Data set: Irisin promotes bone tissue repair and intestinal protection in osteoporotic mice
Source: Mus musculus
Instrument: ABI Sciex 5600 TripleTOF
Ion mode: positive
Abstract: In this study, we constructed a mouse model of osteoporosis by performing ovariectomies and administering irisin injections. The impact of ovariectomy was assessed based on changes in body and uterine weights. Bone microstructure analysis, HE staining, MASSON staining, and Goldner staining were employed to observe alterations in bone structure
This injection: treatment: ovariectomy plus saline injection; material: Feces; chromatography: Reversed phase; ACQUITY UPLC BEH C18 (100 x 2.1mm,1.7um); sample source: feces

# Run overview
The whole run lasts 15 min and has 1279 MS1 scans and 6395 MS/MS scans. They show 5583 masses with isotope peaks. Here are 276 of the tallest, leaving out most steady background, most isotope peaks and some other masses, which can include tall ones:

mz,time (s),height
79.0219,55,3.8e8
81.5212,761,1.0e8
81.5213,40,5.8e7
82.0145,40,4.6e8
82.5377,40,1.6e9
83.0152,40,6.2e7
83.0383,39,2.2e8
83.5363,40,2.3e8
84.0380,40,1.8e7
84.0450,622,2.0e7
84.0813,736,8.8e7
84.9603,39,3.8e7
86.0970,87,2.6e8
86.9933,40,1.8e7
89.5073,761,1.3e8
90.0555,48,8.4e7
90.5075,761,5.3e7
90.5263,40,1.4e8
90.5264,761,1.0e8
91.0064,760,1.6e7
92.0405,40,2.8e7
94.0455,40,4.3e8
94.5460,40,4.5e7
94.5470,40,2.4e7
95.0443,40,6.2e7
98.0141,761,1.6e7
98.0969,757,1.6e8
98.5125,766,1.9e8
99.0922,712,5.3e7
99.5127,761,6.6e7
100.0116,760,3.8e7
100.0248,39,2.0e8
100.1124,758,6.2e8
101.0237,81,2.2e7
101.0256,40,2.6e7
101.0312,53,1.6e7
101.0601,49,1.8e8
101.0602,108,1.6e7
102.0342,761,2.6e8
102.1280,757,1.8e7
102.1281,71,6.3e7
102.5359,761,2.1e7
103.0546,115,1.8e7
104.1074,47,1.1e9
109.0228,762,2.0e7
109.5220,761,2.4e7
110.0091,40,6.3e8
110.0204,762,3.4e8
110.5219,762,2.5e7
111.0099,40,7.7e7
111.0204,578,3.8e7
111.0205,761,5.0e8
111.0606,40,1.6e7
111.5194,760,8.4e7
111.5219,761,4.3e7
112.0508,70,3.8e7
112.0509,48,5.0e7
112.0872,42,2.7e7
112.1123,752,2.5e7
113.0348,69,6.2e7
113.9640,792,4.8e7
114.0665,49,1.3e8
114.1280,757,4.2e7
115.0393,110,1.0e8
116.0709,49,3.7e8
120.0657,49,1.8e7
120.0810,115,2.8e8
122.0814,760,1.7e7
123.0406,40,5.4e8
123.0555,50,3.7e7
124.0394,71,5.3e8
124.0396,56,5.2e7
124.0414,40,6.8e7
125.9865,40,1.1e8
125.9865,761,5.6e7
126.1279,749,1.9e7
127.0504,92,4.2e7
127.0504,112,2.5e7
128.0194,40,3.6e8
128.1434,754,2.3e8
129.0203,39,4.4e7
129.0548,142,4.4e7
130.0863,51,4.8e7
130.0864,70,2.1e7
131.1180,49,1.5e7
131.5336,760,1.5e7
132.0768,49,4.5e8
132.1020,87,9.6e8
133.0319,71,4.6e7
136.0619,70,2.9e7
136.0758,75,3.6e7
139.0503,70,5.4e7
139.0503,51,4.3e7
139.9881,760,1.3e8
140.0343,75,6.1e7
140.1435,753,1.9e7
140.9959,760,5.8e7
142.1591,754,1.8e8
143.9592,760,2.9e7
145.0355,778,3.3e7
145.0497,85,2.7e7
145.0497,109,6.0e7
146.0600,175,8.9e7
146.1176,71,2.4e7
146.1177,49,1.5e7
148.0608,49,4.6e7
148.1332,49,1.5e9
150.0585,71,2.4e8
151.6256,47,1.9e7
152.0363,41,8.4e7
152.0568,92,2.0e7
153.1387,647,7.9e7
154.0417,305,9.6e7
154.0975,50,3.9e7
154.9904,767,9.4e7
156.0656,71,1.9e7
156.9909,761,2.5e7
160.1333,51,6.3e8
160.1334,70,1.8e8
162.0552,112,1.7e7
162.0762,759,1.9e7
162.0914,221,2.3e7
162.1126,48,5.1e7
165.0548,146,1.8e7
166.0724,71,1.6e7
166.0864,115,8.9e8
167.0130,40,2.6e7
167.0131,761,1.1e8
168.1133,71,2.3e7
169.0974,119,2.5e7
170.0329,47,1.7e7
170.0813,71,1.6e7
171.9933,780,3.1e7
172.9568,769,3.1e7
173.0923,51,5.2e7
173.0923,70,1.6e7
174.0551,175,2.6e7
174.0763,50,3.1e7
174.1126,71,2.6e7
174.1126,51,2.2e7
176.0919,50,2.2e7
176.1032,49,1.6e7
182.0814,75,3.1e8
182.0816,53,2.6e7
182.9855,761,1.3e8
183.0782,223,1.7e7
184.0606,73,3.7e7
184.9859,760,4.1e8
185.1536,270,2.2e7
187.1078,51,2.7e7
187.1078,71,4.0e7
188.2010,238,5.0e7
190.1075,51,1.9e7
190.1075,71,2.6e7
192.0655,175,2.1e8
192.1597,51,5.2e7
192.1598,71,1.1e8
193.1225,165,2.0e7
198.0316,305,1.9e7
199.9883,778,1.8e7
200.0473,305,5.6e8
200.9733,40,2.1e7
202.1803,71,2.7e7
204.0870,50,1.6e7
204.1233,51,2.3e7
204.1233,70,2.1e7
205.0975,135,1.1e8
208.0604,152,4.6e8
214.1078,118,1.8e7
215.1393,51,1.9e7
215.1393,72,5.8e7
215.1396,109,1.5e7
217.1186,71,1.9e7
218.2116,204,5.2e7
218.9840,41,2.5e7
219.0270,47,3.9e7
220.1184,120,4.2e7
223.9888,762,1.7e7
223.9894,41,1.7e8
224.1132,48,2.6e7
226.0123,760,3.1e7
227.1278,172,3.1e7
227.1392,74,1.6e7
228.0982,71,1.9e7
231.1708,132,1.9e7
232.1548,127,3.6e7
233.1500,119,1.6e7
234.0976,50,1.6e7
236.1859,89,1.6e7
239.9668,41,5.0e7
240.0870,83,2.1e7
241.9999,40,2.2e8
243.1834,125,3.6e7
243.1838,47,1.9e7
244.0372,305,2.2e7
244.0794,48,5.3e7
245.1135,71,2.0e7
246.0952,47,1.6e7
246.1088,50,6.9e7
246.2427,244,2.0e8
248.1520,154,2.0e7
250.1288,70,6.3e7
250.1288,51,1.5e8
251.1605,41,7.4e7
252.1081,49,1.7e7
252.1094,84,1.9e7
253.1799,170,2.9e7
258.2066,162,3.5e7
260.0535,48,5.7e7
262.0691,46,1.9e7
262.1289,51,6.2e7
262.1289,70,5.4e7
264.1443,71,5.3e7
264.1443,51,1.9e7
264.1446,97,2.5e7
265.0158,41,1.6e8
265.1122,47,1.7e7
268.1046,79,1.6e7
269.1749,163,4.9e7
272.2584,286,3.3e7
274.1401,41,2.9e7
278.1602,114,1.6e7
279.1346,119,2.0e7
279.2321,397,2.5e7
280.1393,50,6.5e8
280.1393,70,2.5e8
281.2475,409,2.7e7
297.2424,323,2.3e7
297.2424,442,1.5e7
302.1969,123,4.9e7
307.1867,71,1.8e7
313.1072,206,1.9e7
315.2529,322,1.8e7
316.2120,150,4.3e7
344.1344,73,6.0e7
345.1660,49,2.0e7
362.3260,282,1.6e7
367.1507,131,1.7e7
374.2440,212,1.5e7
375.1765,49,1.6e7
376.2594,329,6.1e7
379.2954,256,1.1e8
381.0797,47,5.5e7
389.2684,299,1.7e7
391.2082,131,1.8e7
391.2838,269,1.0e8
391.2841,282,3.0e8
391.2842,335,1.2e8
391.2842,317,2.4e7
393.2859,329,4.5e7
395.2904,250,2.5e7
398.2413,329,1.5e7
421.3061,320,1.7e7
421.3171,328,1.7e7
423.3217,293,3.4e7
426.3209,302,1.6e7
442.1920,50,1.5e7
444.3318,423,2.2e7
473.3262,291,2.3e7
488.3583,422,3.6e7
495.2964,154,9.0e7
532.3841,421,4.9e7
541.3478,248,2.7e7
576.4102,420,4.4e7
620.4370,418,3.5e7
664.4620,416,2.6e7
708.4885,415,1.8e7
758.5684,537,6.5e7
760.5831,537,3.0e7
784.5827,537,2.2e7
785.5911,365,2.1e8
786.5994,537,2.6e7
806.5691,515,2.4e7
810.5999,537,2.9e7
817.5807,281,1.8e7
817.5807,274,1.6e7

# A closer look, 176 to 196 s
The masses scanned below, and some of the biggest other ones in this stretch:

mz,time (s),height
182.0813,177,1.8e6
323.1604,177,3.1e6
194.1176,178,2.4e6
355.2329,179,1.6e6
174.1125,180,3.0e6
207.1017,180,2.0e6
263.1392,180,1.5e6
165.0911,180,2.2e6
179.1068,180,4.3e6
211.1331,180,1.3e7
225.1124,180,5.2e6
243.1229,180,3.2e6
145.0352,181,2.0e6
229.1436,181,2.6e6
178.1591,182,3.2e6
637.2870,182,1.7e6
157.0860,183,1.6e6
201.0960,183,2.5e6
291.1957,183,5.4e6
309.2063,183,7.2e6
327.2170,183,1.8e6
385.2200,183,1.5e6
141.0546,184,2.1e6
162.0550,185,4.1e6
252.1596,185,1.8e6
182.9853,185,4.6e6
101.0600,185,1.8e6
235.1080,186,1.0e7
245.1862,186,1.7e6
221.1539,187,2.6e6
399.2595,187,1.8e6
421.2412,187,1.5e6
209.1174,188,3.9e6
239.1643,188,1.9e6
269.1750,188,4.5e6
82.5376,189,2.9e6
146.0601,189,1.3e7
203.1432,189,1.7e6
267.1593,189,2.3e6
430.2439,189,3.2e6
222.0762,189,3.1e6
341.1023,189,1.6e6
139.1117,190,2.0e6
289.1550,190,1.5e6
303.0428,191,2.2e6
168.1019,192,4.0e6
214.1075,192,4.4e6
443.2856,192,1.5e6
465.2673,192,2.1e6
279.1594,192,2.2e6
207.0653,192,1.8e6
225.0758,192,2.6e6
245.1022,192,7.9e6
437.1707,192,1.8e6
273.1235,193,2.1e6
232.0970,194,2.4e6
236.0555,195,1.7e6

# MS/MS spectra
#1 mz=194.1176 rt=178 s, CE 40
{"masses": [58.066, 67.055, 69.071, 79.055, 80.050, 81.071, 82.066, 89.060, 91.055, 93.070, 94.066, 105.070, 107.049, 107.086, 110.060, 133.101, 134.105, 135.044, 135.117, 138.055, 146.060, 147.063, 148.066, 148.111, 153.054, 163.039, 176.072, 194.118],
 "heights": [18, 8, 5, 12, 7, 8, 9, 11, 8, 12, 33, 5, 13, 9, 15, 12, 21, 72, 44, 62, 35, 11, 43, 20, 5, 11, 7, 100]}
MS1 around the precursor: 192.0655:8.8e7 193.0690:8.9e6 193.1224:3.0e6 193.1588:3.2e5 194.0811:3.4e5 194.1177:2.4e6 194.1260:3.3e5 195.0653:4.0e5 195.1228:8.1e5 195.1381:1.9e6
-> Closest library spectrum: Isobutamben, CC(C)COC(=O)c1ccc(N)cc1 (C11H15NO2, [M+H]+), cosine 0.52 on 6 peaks; too weak to name it. No confident formula. Precursor loses C4H8 to 138.055, C3H9N to 135.044. Fragments with one fitting formula: 138.055 C7H8NO2+, 135.117 C10H15+, 133.101 C10H13+, 110.060 C6H8NO+, 107.086 C8H11+, 107.049 C7H7O+, 105.070 C8H9+, 94.066 C6H8N+, 93.070 C7H9+, 91.055 C7H7+, 89.060 C4H9O2+, 82.066 C5H8N+, 81.071 C6H9+, 80.050 C5H6N+, 79.055 C6H7+, 69.071 C5H9+, 67.055 C5H7+, 58.066 C3H8N+.

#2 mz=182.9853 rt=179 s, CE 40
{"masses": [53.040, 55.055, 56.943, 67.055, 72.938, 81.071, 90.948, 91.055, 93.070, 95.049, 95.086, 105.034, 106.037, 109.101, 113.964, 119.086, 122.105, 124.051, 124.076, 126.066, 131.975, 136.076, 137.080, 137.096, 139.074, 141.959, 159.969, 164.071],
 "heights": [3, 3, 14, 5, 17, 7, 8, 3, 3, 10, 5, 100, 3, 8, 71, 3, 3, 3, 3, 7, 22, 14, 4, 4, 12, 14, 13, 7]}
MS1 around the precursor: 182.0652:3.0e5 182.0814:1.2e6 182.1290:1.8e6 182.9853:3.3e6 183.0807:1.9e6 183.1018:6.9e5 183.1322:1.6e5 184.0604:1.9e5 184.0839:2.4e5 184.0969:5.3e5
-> Reads as inorganic or metal-containing ion. The spectrum may be mixed.

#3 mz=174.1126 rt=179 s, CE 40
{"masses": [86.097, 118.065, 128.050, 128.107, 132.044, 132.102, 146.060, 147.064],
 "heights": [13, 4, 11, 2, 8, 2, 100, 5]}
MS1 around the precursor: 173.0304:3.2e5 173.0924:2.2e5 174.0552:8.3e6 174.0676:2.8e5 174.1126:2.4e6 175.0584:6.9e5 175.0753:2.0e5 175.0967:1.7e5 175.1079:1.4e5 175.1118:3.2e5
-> C8H16NO3+; most likely C8H15NO3 as [M+H]+. No structure assigned. Some main peaks are unassigned, so the spectrum may be mixed. The spectrum may be mixed.

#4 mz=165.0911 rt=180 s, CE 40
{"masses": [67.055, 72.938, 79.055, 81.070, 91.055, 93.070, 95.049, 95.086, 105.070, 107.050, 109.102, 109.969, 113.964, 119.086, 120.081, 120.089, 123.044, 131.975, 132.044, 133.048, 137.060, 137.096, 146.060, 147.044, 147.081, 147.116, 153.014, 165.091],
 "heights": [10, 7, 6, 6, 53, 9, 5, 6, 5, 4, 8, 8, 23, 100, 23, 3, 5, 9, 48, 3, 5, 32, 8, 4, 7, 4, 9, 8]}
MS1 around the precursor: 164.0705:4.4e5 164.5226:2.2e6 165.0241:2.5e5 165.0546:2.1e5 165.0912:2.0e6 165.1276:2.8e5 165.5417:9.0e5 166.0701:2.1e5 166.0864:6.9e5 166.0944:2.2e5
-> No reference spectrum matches. No confident formula. Precursor loses CO to 137.096, CH2O2 to 119.086. Fragments with one fitting formula: 137.096 C9H13O+, 137.060 C8H9O2+, 120.081 C8H10N+, 119.086 C9H11+, 109.102 C8H13+, 95.086 C7H11+, 95.049 C6H7O+, 93.070 C7H9+, 91.055 C7H7+, 81.070 C6H9+, 79.055 C6H7+, 67.055 C5H7+. The spectrum may be mixed.

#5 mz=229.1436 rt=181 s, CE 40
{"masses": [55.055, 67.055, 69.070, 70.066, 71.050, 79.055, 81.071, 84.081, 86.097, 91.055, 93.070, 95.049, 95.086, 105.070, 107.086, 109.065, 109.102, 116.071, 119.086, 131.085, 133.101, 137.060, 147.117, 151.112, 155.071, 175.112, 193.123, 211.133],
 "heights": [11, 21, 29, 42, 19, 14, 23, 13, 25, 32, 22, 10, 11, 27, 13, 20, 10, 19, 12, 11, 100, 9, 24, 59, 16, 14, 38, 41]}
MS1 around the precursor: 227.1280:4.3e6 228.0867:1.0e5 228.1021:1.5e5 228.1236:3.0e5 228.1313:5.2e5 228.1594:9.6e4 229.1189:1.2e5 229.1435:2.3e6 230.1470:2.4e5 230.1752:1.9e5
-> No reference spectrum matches. No confident formula. Precursor loses H2O to 211.133, 2 H2O to 193.123, 3 H2O to 175.112. Fragments with one fitting formula: 155.071 C8H11O3+, 109.102 C8H13+, 109.065 C7H9O+, 107.086 C8H11+, 95.086 C7H11+, 95.049 C6H7O+, 93.070 C7H9+, 86.097 C5H12N+, 84.081 C5H10N+, 81.071 C6H9+, 79.055 C6H7+, 71.050 C4H7O+, 70.066 C4H8N+, 69.070 C5H9+, 67.055 C5H7+, 55.055 C4H7+.

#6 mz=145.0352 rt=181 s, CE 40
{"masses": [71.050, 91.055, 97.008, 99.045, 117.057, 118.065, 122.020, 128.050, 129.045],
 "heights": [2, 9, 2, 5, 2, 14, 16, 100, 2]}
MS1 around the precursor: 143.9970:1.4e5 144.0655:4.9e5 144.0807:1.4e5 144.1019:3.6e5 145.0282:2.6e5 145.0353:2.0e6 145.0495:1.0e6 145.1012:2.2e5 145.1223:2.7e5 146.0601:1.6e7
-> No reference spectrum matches. No confident formula. The spectrum may be mixed.

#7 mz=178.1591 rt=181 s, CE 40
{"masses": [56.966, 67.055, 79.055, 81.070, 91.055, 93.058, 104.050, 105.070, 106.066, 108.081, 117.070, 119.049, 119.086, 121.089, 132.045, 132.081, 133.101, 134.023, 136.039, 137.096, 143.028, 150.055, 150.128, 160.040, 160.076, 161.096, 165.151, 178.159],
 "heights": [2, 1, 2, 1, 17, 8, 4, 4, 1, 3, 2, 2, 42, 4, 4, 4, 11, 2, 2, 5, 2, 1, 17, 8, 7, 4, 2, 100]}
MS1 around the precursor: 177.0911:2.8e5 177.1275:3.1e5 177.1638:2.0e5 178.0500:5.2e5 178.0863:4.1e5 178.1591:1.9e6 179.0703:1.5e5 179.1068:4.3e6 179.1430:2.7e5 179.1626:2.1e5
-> C12H20N+; most likely C12H19N as [M+H]+. No structure assigned.
Assigned peaks:
178.159 precursor
150.128 C10H16N+ loss of C2H4
133.101 C10H13+ loss of C2H7N
119.086 C9H11+ loss of C3H9N
108.081 C7H10N+ loss of C5H10
105.070 C8H9+ loss of C4H11N
93.058 C6H7N+•
91.055 C7H7+ loss of C5H13N
79.055 C6H7+ loss of C6H13N

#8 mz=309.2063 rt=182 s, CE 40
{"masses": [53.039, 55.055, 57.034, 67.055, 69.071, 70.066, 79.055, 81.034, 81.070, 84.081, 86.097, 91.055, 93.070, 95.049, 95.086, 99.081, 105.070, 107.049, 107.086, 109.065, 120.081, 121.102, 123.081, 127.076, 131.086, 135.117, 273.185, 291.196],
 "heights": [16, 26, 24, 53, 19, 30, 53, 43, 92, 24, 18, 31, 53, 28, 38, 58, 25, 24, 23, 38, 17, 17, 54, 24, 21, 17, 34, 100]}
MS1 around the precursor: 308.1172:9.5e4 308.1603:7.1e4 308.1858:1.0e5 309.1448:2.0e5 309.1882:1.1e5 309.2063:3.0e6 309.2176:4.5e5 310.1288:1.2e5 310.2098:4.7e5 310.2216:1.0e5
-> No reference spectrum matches. No confident formula. Precursor loses H2O to 291.196. Fragments with one fitting formula: 135.117 C10H15+, 131.086 C10H11+, 127.076 C7H11O2+, 123.081 C8H11O+, 121.102 C9H13+, 120.081 C8H10N+, 109.065 C7H9O+, 107.086 C8H11+, 107.049 C7H7O+, 105.070 C8H9+, 99.081 C6H11O+, 95.086 C7H11+, 95.049 C6H7O+, 93.070 C7H9+, 91.055 C7H7+, 86.097 C5H12N+, 84.081 C5H10N+, 81.070 C6H9+, 81.034 C5H5O+, 79.055 C6H7+, 70.066 C4H8N+, 69.071 C5H9+, 67.055 C5H7+, 57.034 C3H5O+, 55.055 C4H7+, 53.039 C4H5+.

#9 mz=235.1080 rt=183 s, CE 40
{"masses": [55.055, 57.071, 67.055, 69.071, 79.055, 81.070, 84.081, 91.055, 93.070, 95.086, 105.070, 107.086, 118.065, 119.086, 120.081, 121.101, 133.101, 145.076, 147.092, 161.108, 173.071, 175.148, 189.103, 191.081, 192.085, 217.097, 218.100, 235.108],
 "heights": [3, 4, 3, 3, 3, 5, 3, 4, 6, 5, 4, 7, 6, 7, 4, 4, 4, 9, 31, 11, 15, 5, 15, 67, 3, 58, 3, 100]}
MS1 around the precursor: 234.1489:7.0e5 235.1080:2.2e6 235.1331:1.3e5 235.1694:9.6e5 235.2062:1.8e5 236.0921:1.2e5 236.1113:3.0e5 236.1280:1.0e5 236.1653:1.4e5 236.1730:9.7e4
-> Tentatively 4-(2-hydroxyethyl)-6,7-dimethyl-1H-quinoxaline-2,3-dione, Cc1cc2[nH]c(=O)c(=O)n(CCO)c2cc1C (C12H14N2O3, [M+H]+).
Structure candidates for C12H14N2O3 [M+H]+, most likely first:
4-(2-hydroxyethyl)-6,7-dimethyl-1H-quinoxaline-2,3-dione, Cc1cc2[nH]c(=O)c(=O)n(CCO)c2cc1C, p=0.56
none of these, p=0.44
Assigned peaks:
235.108 precursor
217.097 C12H13N2O2+ loss of H2O
191.081 C10H11N2O2+ loss of C2H4O
189.103 C11H13N2O+ loss of CH2O2
173.071 C10H9N2O+ loss of C2H6O2
161.108 C10H13N2+ loss of C2H2O3
147.092 C9H11N2+ loss of C3H4O3
145.076 C9H9N2+ loss of C3H6O3
133.101 C10H13+ loss of C2H2N2O3
121.101 C9H13+ loss of C3H2N2O3
120.081 C8H10N+ loss of C4H5NO3
119.086 C9H11+ loss of C3H4N2O3
118.065 C8H8N+ loss of C4H7NO3
107.086 C8H11+ loss of C4H4N2O3
105.070 C8H9+ loss of C4H6N2O3
95.086 C7H11+ loss of C5H4N2O3
93.070 C7H9+ loss of C5H6N2O3
91.055 C7H7+ loss of C5H8N2O3
84.081 C5H10N+ loss of C7H5NO3
81.070 C6H9+ loss of C6H6N2O3
79.055 C6H7+ loss of C6H8N2O3
69.071 C5H9+ loss of C7H6N2O3
67.055 C5H7+ loss of C7H8N2O3
57.071 C4H9+ loss of C8H6N2O3
55.055 C4H7+ loss of C8H8N2O3

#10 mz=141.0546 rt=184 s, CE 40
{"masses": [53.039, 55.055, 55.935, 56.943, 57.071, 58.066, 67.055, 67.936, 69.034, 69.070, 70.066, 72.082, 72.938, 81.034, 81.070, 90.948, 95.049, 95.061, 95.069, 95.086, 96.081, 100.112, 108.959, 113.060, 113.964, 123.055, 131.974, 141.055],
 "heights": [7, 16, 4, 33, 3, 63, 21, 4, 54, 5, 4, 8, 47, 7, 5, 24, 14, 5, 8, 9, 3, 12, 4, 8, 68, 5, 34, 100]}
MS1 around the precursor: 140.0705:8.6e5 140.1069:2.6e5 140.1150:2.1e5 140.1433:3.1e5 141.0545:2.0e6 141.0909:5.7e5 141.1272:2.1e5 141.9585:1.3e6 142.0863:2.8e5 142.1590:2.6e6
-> Best ion formula, uncertain: C7H9O3+. Some main peaks are unassigned, so the spectrum may be mixed.

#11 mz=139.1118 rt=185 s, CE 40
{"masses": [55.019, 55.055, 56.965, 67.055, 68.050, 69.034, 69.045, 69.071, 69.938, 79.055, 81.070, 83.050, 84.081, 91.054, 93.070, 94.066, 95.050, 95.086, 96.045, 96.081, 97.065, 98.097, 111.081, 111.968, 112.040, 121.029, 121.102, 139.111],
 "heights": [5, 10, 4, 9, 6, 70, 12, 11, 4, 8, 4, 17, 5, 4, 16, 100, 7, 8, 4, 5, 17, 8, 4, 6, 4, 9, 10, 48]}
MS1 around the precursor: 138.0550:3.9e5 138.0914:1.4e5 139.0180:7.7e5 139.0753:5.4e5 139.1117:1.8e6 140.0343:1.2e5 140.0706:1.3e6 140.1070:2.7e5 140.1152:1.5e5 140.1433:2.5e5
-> Composition C9H15O+; not identified further. This scan alone may not settle the call. The spectrum may be mixed.
Assigned peaks:
139.111 precursor
121.102 C9H13+ loss of H2O
111.081 C7H11O+ loss of C2H4
97.065 C6H9O+ loss of C3H6
95.086 C7H11+ loss of C2H4O
95.050 C6H7O+ loss of C3H8
93.070 C7H9+ loss of C2H6O
91.054 C7H7+
83.050 C5H7O+ loss of C4H8
81.070 C6H9+ loss of C3H6O
79.055 C6H7+ loss of C3H8O
69.071 C5H9+ loss of C4H6O
69.034 C4H5O+ loss of C5H10
67.055 C5H7+ loss of C4H8O
55.055 C4H7+ loss of C5H8O
55.019 C3H3O+ loss of C6H12

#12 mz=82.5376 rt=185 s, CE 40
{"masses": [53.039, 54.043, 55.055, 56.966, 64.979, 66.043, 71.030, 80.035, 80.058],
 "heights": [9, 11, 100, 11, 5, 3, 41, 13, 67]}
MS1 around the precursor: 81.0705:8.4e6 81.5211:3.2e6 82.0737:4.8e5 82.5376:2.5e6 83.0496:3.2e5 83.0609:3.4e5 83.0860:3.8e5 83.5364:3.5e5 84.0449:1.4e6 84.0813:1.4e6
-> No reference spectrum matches. No confident formula.

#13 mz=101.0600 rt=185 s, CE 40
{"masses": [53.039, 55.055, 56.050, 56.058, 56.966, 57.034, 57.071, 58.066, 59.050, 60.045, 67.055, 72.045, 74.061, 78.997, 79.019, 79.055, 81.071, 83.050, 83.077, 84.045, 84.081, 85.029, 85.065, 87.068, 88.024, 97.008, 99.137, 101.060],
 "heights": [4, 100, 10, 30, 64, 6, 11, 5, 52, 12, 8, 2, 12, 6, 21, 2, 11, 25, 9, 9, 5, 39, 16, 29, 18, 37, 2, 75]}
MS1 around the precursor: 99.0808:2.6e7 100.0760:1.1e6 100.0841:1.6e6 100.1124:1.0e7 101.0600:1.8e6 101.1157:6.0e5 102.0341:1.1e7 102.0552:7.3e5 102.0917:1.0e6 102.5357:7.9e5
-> Best ion formula, uncertain: C5H9O2+. This scan alone may not settle the call.

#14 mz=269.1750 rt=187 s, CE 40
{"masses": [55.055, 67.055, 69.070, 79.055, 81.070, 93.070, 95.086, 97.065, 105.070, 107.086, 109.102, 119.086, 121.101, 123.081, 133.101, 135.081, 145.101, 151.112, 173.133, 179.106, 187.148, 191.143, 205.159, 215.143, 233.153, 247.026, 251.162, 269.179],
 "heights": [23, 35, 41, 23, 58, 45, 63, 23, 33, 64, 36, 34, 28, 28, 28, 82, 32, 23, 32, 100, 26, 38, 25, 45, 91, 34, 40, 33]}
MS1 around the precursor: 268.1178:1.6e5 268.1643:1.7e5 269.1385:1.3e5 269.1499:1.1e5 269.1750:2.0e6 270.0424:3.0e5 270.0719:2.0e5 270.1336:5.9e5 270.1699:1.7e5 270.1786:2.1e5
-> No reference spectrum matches. No confident formula. Precursor loses 3 H2O to 215.143, CH2O2 + H2O to 205.159. Fragments with one fitting formula: 135.081 C9H11O+, 133.101 C10H13+, 123.081 C8H11O+, 121.101 C9H13+, 119.086 C9H11+, 109.102 C8H13+, 107.086 C8H11+, 105.070 C8H9+, 97.065 C6H9O+, 95.086 C7H11+, 93.070 C7H9+, 81.070 C6H9+, 79.055 C6H7+, 69.070 C5H9+, 67.055 C5H7+, 55.055 C4H7+.

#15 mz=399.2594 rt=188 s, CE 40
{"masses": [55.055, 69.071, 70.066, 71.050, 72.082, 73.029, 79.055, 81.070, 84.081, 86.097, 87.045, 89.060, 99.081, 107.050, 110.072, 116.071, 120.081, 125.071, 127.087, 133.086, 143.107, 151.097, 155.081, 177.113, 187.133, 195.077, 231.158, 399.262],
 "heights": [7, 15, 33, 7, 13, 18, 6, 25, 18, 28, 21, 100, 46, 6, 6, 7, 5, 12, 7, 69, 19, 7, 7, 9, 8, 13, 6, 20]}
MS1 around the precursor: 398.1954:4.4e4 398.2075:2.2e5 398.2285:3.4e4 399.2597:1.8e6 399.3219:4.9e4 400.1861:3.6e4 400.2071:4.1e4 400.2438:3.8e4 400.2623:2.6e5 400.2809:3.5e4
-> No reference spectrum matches. Candidate ion formulas, none certain: C19H35N4O5+ 0.13. Fragments with one fitting formula: 143.107 C8H15O2+, 120.081 C8H10N+, 116.071 C5H10NO2+, 110.072 C5H8N3+, 107.050 C7H7O+, 99.081 C6H11O+, 89.060 C4H9O2+, 87.045 C4H7O2+, 86.097 C5H12N+, 84.081 C5H10N+, 81.070 C6H9+, 79.055 C6H7+, 73.029 C3H5O2+, 72.082 C4H10N+, 71.050 C4H7O+, 70.066 C4H8N+, 69.071 C5H9+, 55.055 C4H7+.

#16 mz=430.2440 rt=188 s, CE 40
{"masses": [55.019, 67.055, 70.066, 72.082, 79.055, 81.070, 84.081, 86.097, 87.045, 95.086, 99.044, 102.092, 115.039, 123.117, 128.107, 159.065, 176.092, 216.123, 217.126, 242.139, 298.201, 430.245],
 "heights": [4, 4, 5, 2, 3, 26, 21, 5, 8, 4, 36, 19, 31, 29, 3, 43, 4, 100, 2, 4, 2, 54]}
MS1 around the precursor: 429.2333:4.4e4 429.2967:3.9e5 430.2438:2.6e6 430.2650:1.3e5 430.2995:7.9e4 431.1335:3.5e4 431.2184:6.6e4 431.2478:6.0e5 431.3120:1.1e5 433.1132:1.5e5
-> [M+H]+ of C21H35NO8, probably COC(=O)CCC(=O)OCCN1C(C)(C)CC(OC(=O)CCC(=O)OC)CC1(C)C. Class: Carboxylic acids and derivatives.
Structure candidates for C21H35NO8 [M+H]+, most likely first:
COC(=O)CCC(=O)OCCN1C(C)(C)CC(OC(=O)CCC(=O)OC)CC1(C)C, p=0.76
none of these, p=0.24
Assigned peaks:
430.245 precursor
216.123 C10H18NO4+
159.065 C7H11O4+ (*CCOC(=O)CCC(=O)OC)
123.117 C9H15+
115.039 C5H7O3+ (*C(=O)CCC(=O)OC)
102.092 C5H12NO+
99.044 C5H7O2+
95.086 C7H11+
87.045 C4H7O2+ (*CCC(=O)OC)
86.097 C5H12N+
84.081 C5H10N+ tetrahydropyridinium (piperidine type)
81.070 C6H9+
70.066 C4H8N+
67.055 C5H7+

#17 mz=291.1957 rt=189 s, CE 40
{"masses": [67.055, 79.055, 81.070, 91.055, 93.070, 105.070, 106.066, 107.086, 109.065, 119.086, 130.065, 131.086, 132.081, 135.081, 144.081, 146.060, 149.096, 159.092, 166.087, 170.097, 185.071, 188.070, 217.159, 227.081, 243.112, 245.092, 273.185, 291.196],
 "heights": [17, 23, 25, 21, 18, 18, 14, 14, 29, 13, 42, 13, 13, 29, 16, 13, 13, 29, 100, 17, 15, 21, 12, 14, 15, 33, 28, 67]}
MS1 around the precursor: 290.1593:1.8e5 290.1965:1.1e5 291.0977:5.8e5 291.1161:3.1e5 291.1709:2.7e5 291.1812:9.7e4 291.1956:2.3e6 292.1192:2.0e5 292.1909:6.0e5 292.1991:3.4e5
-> Composition C18H27O3+; not identified further. This scan alone may not settle the call.

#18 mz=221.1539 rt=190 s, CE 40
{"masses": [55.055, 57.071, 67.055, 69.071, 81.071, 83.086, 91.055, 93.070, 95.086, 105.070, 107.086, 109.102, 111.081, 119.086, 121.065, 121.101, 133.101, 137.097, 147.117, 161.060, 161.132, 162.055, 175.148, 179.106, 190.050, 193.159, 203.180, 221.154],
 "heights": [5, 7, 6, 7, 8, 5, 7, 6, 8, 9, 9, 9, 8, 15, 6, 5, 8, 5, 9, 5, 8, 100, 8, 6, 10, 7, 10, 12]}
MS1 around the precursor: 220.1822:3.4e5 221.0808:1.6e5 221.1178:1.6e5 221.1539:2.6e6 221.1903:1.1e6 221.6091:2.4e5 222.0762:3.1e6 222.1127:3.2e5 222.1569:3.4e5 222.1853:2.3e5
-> Composition C14H21O2+; not identified further. This scan alone may not settle the call. Some main peaks are unassigned, so the spectrum may be mixed.

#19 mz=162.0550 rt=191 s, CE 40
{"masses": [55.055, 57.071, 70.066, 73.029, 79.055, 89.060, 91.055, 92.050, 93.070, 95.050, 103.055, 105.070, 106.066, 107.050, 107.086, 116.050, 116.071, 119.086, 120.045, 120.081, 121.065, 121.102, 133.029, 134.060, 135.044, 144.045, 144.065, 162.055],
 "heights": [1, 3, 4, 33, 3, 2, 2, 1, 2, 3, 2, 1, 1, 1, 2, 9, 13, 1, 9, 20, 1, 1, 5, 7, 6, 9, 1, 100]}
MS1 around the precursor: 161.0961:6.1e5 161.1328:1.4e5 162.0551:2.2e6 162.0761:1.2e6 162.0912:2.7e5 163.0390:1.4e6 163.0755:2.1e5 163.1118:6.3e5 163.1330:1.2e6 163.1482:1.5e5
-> Best ion formula, uncertain: C9H8NO2+.
Assigned peaks:
162.055 precursor
144.045 C9H6NO+ loss of H2O
135.044 C8H7O2+ loss of HCN
134.060 C8H8NO+ loss of CO
133.029 C8H5O2+ loss of CH3N
120.045 C7H6NO+ loss of C2H2O
116.050 C8H6N+ loss of CH2O2
107.050 C7H7O+ loss of C2HNO
103.055 C8H7+ loss of CHNO2
95.050 C6H7O+ loss of C3HNO
91.055 C7H7+ loss of C2HNO2
79.055 C6H7+ loss of C3HNO2
73.029 C3H5O2+ loss of C6H3N

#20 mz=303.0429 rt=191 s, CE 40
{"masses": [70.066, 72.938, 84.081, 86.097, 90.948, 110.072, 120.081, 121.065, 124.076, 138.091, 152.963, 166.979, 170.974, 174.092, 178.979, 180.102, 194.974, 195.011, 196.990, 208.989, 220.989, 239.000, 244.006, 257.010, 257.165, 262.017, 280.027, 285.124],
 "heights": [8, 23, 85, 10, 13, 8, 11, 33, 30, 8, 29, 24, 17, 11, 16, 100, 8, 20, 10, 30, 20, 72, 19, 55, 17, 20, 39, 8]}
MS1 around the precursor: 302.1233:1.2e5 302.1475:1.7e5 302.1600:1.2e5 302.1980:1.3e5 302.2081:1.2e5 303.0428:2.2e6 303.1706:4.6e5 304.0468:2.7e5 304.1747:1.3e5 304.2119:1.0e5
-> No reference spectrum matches. No confident formula. Fragments with one fitting formula: 121.065 C8H9O+, 86.097 C5H12N+, 84.081 C5H10N+, 70.066 C4H8N+.

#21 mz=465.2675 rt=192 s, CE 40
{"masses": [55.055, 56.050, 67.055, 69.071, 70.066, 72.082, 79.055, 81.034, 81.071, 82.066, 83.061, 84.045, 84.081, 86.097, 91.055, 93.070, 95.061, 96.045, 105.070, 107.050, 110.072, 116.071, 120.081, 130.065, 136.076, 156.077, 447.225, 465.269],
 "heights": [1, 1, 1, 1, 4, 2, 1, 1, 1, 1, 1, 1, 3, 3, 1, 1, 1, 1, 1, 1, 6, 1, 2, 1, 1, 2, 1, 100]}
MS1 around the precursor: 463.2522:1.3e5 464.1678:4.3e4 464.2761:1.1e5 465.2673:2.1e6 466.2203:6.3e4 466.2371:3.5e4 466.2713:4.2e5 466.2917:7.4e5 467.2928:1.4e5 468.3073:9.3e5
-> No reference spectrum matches. No confident formula. Fragments with one fitting formula: 156.077 C6H10N3O2+, 136.076 C8H10NO+, 130.065 C9H8N+, 120.081 C8H10N+, 116.071 C5H10NO2+, 110.072 C5H8N3+, 107.050 C7H7O+, 105.070 C8H9+, 96.045 C5H6NO+, 95.061 C5H7N2+, 93.070 C7H9+, 91.055 C7H7+, 86.097 C5H12N+, 84.081 C5H10N+, 84.045 C4H6NO+, 83.061 C4H7N2+, 82.066 C5H8N+, 81.071 C6H9+, 81.034 C5H5O+, 79.055 C6H7+, 72.082 C4H10N+, 70.066 C4H8N+, 69.071 C5H9+, 67.055 C5H7+, 56.050 C3H6N+, 55.055 C4H7+.

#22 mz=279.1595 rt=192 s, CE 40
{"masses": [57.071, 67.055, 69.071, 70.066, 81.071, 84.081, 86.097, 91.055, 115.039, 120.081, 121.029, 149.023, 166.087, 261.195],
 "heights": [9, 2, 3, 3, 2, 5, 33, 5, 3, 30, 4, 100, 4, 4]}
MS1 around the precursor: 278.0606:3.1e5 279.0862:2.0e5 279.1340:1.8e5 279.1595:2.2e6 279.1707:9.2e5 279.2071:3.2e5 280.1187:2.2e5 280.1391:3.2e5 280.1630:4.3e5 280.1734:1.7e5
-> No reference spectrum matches. No confident formula. Fragments with one fitting formula: 120.081 C8H10N+, 86.097 C5H12N+, 84.081 C5H10N+, 57.071 C4H9+.

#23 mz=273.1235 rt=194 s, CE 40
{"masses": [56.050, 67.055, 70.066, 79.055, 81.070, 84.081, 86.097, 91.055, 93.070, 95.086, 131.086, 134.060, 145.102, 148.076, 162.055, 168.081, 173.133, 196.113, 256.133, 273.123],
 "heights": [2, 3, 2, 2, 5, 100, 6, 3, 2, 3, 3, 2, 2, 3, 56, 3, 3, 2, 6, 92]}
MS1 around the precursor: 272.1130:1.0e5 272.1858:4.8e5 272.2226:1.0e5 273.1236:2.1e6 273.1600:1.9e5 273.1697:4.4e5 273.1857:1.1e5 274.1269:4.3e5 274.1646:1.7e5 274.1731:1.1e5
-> Best ion formula, uncertain: C15H17N2O3+.
Structure candidates for C15H16N2O3 [M+H]+, most likely first:
N-(2-oxochromen-6-yl)piperidine-2-carboxamide, O=C(Nc1ccc2oc(=O)ccc2c1)C1CCCCN1, p=0.07
1-oxo-2-[(3S)-2-oxoazepan-3-yl]-3H-isoindole-4-carbaldehyde, O=Cc1cccc2c1CN(C1CCCCNC1=O)C2=O, p=0.04
4-methyl-2-[(3S)-2-oxoazepan-3-yl]isoindole-1,3-dione, Cc1cccc2c1C(=O)N(C1CCCCNC1=O)C2=O, p=0.03
none of these, p=0.86
Assigned peaks:
273.123 precursor
162.055 C9H8NO2+ loss of C6H9NO
86.097 C5H12N+ loss of C10H5NO3
84.081 C5H10N+ loss of C10H7NO3
81.070 C6H9+ loss of C9H8N2O3

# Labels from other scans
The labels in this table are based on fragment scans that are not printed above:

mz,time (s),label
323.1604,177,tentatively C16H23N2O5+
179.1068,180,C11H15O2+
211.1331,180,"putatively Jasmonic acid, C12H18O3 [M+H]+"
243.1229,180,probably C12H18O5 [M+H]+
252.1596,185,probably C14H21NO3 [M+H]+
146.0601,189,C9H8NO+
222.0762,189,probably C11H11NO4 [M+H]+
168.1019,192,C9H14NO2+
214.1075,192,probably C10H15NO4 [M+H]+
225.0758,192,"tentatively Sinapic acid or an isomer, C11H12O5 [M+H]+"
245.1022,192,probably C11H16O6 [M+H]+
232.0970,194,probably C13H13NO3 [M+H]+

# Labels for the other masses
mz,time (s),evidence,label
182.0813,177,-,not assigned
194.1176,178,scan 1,not assigned
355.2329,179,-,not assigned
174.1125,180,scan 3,probably C8H15NO3 [M+H]+ (the spectrum may be mixed)
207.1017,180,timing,probably [M+H-2H2O]+ of the molecule that gives 243.1229 (C12H18O5)
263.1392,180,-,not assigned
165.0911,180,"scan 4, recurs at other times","not assigned (perhaps background, or a peak's tail)"
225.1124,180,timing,probably [M+H-H2O]+ of the molecule that gives 243.1229 (C12H18O5)
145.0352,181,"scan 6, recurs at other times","not assigned (perhaps background, or a peak's tail)"
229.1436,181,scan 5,not assigned
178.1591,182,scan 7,probably C12H19N [M+H]+
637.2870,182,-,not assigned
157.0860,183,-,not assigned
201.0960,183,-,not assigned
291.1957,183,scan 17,probably C18H27O3+
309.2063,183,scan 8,not assigned
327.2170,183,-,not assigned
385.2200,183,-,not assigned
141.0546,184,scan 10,tentatively C7H9O3+ (the spectrum may be mixed)
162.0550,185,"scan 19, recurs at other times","tentatively C9H8NO2+ (perhaps background, or a peak's tail)"
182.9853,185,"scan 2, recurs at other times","probably an inorganic or metal-containing ion (perhaps background, or a peak's tail)"
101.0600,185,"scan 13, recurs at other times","tentatively C5H9O2+ (perhaps background, or a peak's tail)"
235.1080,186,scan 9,"tentatively 4-(2-hydroxyethyl)-6,7-dimethyl-1H-quinoxaline-2,3-dione, C12H14N2O3 [M+H]+"
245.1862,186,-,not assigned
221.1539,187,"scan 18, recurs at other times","probably C14H21O2+ (the spectrum may be mixed) (perhaps background, or a peak's tail)"
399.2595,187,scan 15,not assigned
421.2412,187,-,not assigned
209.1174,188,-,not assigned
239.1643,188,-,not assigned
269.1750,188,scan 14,not assigned
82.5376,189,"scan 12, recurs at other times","not assigned (perhaps background, or a peak's tail)"
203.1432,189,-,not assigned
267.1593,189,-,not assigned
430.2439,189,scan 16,"likely COC(=O)CCC(=O)OCCN1C(C)(C)CC(OC(=O)CCC(=O)OC)CC1(C)C, C21H35NO8 [M+H]+, usually a lab contaminant"
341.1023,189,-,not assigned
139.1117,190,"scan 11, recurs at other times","probably C9H15O+ (the spectrum may be mixed) (perhaps background, or a peak's tail)"
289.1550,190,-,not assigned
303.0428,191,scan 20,not assigned
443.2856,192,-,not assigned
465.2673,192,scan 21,not assigned
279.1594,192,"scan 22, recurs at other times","not assigned (perhaps background, or a peak's tail)"
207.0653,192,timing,probably [M+H-H2O]+ of the molecule that gives 225.0758 (tentatively Sinapic acid or an isomer)
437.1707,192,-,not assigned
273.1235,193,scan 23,tentatively C15H17N2O3+
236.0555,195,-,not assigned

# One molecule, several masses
- At 180 s, 3 masses probably come from one molecule, C12H18O5: 243.1229 [M+H]+, 225.1124 [M+H-H2O]+ and 207.1017 [M+H-2H2O]+.
- At 192 s, 2 masses probably come from one molecule, tentatively Sinapic acid or an isomer (C11H12O5): 225.0758 [M+H]+ and 207.0653 [M+H-H2O]+.